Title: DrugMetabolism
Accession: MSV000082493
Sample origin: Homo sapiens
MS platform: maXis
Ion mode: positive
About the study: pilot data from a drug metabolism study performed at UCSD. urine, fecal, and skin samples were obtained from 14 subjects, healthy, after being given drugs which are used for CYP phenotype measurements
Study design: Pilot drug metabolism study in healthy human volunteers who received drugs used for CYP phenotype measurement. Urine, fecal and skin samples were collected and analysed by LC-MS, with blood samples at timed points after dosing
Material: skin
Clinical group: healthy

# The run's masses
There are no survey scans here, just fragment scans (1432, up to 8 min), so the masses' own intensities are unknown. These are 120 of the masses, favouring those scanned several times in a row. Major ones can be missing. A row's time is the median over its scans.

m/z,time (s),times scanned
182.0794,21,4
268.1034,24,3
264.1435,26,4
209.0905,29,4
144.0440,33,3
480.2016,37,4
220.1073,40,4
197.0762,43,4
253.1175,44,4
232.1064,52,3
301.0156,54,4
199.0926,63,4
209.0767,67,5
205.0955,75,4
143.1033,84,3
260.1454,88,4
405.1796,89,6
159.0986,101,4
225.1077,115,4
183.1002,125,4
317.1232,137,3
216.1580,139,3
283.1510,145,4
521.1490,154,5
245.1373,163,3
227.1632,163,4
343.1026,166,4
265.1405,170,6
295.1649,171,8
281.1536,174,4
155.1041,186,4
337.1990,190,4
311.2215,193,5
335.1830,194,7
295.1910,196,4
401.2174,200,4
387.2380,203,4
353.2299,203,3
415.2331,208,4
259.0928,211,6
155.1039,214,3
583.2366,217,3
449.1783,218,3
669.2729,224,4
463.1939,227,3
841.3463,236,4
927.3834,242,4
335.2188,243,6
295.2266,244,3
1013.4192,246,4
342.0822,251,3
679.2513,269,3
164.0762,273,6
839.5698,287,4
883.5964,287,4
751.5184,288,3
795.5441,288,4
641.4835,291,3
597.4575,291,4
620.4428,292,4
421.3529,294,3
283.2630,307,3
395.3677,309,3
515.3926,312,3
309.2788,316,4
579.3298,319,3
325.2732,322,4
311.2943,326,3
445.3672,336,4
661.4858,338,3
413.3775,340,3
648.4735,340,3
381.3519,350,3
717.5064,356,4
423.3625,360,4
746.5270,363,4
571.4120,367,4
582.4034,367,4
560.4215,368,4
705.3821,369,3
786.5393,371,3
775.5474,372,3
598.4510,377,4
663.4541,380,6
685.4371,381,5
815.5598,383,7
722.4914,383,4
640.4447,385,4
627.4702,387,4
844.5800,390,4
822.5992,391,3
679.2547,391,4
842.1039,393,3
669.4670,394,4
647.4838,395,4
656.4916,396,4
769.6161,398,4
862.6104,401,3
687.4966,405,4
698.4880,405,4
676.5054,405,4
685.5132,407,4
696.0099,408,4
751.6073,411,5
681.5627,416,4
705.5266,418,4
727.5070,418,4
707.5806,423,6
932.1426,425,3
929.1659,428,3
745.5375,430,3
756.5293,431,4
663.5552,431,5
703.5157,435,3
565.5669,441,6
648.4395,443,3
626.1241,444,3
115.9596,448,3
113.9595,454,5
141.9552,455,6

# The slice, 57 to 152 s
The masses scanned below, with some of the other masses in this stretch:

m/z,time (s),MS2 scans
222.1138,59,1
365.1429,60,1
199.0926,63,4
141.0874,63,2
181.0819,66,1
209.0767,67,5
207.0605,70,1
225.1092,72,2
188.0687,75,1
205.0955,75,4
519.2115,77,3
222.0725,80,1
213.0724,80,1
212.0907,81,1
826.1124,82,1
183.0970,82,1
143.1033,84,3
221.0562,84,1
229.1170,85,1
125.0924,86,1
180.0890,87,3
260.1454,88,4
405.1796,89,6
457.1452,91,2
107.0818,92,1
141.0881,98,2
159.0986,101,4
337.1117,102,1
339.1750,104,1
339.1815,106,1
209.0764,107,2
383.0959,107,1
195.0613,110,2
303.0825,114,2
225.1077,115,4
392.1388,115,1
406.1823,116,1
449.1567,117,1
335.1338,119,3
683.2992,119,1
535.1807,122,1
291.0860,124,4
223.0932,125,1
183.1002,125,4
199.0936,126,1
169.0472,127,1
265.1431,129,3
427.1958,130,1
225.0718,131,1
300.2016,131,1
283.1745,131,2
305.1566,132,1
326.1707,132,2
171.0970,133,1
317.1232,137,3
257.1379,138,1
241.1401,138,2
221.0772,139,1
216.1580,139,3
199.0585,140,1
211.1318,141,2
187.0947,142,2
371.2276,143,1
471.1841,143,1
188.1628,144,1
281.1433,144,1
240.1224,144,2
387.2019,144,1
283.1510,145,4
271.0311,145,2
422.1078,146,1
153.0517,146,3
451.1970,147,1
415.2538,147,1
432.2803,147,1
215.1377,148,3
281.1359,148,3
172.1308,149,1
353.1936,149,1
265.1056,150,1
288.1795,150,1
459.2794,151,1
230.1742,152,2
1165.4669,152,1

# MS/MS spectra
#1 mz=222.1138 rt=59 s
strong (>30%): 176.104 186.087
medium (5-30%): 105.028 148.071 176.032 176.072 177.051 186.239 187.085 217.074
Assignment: Ion formula C12H16NO3+; adduct and structure open. This scan alone may not settle the call.

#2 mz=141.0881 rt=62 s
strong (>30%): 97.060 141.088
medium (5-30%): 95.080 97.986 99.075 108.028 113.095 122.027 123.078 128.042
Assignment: Tentative composition C6H14NaO2+. This scan alone may not settle the call.
Ranked candidates for C6H14O2 [M+Na]+:
  2-Butoxyethanol, CCCCOCCO 0.15
  something else 0.85
Annotated peaks:
  m/z 141.088 C6H14NaO2+ precursor
  m/z 123.078 C6H12NaO+
  m/z 97.060 C4H10NaO+

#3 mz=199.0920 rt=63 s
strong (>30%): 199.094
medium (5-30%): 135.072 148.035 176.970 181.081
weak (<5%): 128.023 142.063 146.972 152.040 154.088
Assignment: Tentative composition C8H16NaO4+. This ion alone may not settle the call.

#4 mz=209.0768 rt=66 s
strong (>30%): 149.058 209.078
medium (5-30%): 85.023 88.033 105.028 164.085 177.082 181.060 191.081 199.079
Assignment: Tentative composition C9H14NaO4+. This scan alone may not settle the call.

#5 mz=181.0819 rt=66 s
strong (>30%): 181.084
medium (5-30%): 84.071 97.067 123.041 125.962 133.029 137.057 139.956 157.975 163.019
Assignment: Tentative composition C8H14NaO3+. This ion alone may not settle the call.

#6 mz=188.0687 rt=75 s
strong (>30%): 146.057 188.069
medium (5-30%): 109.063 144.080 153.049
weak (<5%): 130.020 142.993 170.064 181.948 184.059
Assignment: Ion formula C11H10NO2+; adduct and structure open. This scan alone may not settle the call.

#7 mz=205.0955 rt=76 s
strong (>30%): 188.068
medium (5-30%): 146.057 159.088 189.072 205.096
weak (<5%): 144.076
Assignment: Level 2: Tryptophan | C11H12N2O2 | [M+H]+ | NC(Cc1c[nH]c2ccccc12)C(=O)O Ambiguous: O=C(O)CNCc1c[nH]c2ccccc12 fits too. (Organoheterocyclic compounds / Indoles and derivatives).
Annotated peaks:
  m/z 205.096 C11H13N2O2+ precursor
  m/z 188.068 C11H10NO2+

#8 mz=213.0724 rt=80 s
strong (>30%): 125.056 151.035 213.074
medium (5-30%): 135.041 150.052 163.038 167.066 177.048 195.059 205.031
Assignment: Neutral losses: CH2O2 to 167.066.

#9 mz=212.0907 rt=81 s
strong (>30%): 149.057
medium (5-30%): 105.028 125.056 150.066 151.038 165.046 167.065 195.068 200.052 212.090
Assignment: Tentative composition C10H14NO4+.
Annotated peaks:
  m/z 212.090 C10H14NO4+ precursor
  m/z 151.038 C8H7O3+
  m/z 149.057 C9H9O2+

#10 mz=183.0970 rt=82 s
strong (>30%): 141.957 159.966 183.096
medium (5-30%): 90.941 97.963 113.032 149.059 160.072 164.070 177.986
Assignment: Reads as inorganic or metal-containing ion. This scan alone may not settle the call.

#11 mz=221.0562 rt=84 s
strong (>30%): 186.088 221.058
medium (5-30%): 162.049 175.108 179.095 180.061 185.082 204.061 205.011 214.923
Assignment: Ion formula C10H10ClN4+; adduct and structure open. This scan alone may not settle the call.

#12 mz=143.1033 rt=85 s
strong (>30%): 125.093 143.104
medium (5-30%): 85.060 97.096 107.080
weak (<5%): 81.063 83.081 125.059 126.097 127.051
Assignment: Tentative composition C6H16NaO2+. This ion alone may not settle the call.
Annotated peaks:
  m/z 143.104 C6H16NaO2+ precursor
  m/z 125.093 C6H14NaO+

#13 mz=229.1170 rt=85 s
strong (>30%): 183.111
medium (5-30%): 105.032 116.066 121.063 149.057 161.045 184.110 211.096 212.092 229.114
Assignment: Likely formula C10H16N2O4 ([M+H]+, ion C10H17N2O4+). This scan alone may not settle the call.
Ranked candidates for C10H16N2O4 [M+H]+:
  Pyroglutamylvaline, CC(C)C(NC(=O)C1CCC(=O)N1)C(=O)O 0.24
  something else 0.76
Annotated peaks:
  m/z 212.092 C10H14NO4+
  m/z 183.111 C9H15N2O2+
  m/z 149.057 C4H9N2O4+
  m/z 121.063 C8H9O+
  m/z 105.032 C7H5O+

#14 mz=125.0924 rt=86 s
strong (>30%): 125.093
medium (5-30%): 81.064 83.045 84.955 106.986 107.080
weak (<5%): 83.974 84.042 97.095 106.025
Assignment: Tentative composition C6H14NaO+. This scan alone may not settle the call.

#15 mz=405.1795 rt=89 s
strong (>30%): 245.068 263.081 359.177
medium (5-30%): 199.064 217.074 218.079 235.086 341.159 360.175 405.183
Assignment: Tentative composition C24H25N2O4+. This scan alone may not settle the call.
Annotated peaks:
  m/z 405.183 C24H25N2O4+ precursor
  m/z 359.177 C23H23N2O2+
  m/z 263.081 C16H11N2O2+
  m/z 245.068 C16H9N2O+
  m/z 235.086 C15H11N2O+
  m/z 217.074 C15H9N2+

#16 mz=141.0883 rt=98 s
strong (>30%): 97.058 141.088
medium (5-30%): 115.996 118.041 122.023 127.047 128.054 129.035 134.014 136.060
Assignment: Tentative composition C6H14NaO2+. This scan alone may not settle the call. Some main peaks are unassigned, so the spectrum may be mixed.

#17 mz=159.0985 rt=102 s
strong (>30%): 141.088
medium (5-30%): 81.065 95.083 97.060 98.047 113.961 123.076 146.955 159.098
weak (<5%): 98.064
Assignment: Neutral losses: H2O to 141.088, CH2O2 + H2O to 95.083.

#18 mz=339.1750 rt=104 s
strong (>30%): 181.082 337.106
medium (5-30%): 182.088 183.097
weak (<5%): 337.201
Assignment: Tentative composition C16H28NaO6+. Some main peaks are unassigned, so the spectrum may be mixed.

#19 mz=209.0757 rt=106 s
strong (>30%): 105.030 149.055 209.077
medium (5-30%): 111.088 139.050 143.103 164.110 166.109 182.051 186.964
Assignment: Neutral losses: C2H4O2 to 149.055.

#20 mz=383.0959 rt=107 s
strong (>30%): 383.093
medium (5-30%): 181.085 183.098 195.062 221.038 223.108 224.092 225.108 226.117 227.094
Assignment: Tentative composition C15H20NaO10+. This scan alone may not settle the call.

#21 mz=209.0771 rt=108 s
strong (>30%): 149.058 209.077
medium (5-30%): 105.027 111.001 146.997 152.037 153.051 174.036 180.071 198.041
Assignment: Tentative composition C9H14NaO4+. This scan alone may not settle the call.

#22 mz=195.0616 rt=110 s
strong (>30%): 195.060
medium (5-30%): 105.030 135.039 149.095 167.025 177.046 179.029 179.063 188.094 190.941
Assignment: Tentative composition C8H12NaO4+. This scan alone may not settle the call.

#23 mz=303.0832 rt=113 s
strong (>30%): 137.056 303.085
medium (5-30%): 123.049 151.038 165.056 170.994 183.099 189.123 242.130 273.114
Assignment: Tentative composition C16H15O6+. This scan alone may not settle the call. Some main peaks are unassigned, so the spectrum may be mixed.

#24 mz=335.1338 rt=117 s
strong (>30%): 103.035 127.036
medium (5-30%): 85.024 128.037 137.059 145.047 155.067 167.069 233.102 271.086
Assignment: Ion formula C14H23O9+; adduct and structure open. This scan alone may not settle the call. Some main peaks are unassigned, so the spectrum may be mixed.

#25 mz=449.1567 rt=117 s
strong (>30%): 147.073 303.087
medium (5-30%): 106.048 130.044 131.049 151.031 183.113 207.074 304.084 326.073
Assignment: Tentative composition C21H25N2O9+. This scan alone may not settle the call.

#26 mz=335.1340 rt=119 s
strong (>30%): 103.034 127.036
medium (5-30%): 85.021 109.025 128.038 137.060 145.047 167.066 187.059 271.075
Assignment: Ion formula C14H23O9+; adduct and structure open. This scan alone may not settle the call. Some main peaks are unassigned, so the spectrum may be mixed.

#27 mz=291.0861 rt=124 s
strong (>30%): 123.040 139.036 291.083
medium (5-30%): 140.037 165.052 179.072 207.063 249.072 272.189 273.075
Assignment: Ion formula C15H15O6+; adduct and structure open. This scan alone may not settle the call. Some main peaks are unassigned, so the spectrum may be mixed.

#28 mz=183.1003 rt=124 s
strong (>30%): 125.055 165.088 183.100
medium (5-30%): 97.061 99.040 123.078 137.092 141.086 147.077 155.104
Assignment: Tentative composition C10H15O3+.

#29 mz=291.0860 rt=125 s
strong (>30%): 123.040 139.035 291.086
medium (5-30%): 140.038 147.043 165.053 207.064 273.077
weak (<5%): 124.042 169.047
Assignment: Ion formula C15H15O6+; adduct and structure open. This scan alone may not settle the call. Some main peaks are unassigned, so the spectrum may be mixed.

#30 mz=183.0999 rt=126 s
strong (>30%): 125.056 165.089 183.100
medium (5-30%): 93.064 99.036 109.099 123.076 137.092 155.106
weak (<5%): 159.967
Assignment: Tentative composition C10H15O3+.

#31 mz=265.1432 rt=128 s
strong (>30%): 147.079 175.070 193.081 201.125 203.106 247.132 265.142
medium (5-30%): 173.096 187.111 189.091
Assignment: Ion formula C15H21O4+; adduct and structure open.

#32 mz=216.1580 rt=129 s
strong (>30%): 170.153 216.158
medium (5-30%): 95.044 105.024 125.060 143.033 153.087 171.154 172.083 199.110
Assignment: Tentative composition C11H22NO3+.
Annotated peaks:
  m/z 216.158 C11H22NO3+ precursor
  m/z 170.153 C10H20NO+

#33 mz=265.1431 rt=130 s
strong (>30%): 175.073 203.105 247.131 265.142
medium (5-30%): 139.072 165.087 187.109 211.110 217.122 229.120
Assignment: Ion formula C15H21O4+; adduct and structure open.

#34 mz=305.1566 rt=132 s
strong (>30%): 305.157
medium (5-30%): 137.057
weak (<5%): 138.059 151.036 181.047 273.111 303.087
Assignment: Tentatively Hexaethylene glycol, OCCOCCOCCOCCOCCOCCO (C12H26O7, [M+Na]+). This ion alone may not settle the call.

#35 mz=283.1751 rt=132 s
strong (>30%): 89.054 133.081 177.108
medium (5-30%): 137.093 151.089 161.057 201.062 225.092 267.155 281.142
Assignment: Appears at about the same time as scan 34, and the two masses fit one molecule, C12H26O7, as [M+Na]+ there and [M+H]+ here. So this ion is probably C12H27O7+.

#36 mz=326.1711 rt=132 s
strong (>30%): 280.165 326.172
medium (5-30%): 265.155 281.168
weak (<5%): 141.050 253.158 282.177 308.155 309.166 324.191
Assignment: Likely formula C15H23N3O5 ([M+H]+, ion C15H24N3O5+). Likely class: Carboxylic acids and derivatives.
Ranked candidates for C15H23N3O5 [M+H]+:
  O=C(O)CCCCCCCC(=O)NC(Cc1cnc[nH]1)C(=O)O (in silico) 0.20
  something else 0.80
Annotated peaks:
  m/z 326.172 C15H24N3O5+ precursor
  m/z 280.165 C14H22N3O3+
  m/z 265.155 C14H21N2O3+
  m/z 141.050 C2H9N2O5+

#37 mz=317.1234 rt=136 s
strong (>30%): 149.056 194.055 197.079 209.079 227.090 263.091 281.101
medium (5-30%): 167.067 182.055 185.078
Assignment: Likely formula C14H20O8 ([M+H]+, ion C14H21O8+).
Annotated peaks:
  m/z 281.101 C14H17O6+
  m/z 263.091 C14H15O5+
  m/z 227.090 C11H15O5+
  m/z 209.079 C11H13O4+
  m/z 197.079 C10H13O4+
  m/z 185.078 C9H13O4+

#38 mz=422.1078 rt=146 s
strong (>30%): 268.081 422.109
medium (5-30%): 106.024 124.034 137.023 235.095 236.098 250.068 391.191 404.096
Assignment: Tentative composition C19H20NO10+. This ion alone may not settle the call.
Annotated peaks:
  m/z 422.109 C19H20NO10+ precursor
  m/z 404.096 C19H18NO9+
  m/z 268.081 C12H14NO6+
  m/z 235.095 C13H15O4+
  m/z 137.023 C7H5O3+

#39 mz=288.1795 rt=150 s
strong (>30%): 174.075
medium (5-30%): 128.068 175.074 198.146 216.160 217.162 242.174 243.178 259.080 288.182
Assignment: Tentative composition C14H26NO5+.
Annotated peaks:
  m/z 288.182 C14H26NO5+ precursor
  m/z 242.174 C13H24NO3+
  m/z 216.160 C11H22NO3+
  m/z 198.146 C11H20NO2+
  m/z 175.074 C11H11O2+
  m/z 174.075 C7H12NO4+
  m/z 128.068 C6H10NO2+

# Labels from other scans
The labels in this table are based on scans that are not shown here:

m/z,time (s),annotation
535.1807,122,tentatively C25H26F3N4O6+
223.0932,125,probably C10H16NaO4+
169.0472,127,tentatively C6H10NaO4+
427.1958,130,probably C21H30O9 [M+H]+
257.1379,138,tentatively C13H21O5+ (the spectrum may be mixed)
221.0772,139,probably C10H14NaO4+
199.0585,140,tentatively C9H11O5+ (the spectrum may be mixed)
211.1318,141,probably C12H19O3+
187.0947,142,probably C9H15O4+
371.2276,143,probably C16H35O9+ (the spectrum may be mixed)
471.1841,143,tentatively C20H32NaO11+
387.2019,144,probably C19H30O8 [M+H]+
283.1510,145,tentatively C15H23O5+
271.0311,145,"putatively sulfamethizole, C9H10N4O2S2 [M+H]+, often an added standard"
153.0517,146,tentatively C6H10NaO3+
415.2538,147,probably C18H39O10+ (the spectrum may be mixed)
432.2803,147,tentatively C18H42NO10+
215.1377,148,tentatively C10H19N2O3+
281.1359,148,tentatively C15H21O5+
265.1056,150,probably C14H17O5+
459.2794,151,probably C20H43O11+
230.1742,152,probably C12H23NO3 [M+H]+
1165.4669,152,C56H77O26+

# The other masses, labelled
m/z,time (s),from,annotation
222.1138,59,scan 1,probably C12H16NO3+
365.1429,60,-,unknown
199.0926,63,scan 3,tentatively C8H16NaO4+
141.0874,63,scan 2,tentatively C6H14NaO2+
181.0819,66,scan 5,tentatively C8H14NaO3+
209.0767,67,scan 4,tentatively C9H14NaO4+
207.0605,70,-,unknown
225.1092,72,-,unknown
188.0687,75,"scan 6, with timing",probably [M+H-NH3]+ of the molecule that gives 205.0955 (putatively Tryptophan or an isomer)
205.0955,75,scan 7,"putatively Tryptophan or an isomer, C11H12N2O2 [M+H]+"
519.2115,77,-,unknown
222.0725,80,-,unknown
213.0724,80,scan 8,unknown
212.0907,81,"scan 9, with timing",probably [M+H-NH3]+ of the molecule that gives 229.1170 (C10H16N2O4)
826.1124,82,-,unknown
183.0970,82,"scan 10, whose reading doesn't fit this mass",unknown
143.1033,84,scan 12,tentatively C6H16NaO2+
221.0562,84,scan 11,probably C10H10ClN4+
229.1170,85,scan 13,probably C10H16N2O4 [M+H]+
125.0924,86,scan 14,tentatively C6H14NaO+
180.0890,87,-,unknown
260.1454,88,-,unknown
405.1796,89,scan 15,tentatively C24H25N2O4+
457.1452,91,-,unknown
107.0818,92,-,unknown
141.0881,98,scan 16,tentatively C6H14NaO2+ (the spectrum may be mixed)
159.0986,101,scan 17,unknown
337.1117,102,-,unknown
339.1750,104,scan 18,tentatively C16H28NaO6+ (the spectrum may be mixed)
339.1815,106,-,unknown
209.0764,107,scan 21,tentatively C9H14NaO4+
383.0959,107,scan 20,tentatively C15H20NaO10+
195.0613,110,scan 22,tentatively C8H12NaO4+
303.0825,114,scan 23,tentatively C16H15O6+ (the spectrum may be mixed)
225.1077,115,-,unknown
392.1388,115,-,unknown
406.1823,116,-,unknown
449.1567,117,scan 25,tentatively C21H25N2O9+
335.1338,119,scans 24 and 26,probably C14H23O9+ (the spectrum may be mixed)
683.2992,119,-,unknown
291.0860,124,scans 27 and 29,probably C15H15O6+ (the spectrum may be mixed)
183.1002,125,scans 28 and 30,tentatively C10H15O3+
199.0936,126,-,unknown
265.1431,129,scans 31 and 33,probably C15H21O4+
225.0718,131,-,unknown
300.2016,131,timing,"probably [M+NH4]+ of the molecule that gives 305.1566 (tentatively Hexaethylene glycol), usually a lab contaminant"
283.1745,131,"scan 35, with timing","probably [M+H]+ of the molecule that gives 305.1566 (tentatively Hexaethylene glycol), usually a lab contaminant"
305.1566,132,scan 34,"tentatively Hexaethylene glycol, C12H26O7 [M+Na]+, usually a lab contaminant"
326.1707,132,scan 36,probably C15H23N3O5 [M+H]+
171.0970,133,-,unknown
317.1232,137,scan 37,probably C14H20O8 [M+H]+
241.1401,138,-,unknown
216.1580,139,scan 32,tentatively C11H22NO3+
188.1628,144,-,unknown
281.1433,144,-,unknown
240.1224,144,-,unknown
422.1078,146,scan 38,tentatively C19H20NO10+
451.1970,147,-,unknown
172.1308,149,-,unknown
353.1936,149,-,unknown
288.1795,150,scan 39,tentatively C14H26NO5+

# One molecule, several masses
- At 75 s, 2 masses probably come from one molecule, putatively Tryptophan or an isomer (C11H12N2O2): 205.0955 [M+H]+ and 188.0687 [M+H-NH3]+.
- At 85 s, 2 masses probably come from one molecule, C10H16N2O4: 229.1170 [M+H]+ and 212.0907 [M+H-NH3]+.
- At 132 s, 3 masses probably come from one molecule, tentatively Hexaethylene glycol (C12H26O7), usually a lab contaminant: 305.1566 [M+Na]+, 283.1745 [M+H]+ and 300.2016 [M+NH4]+.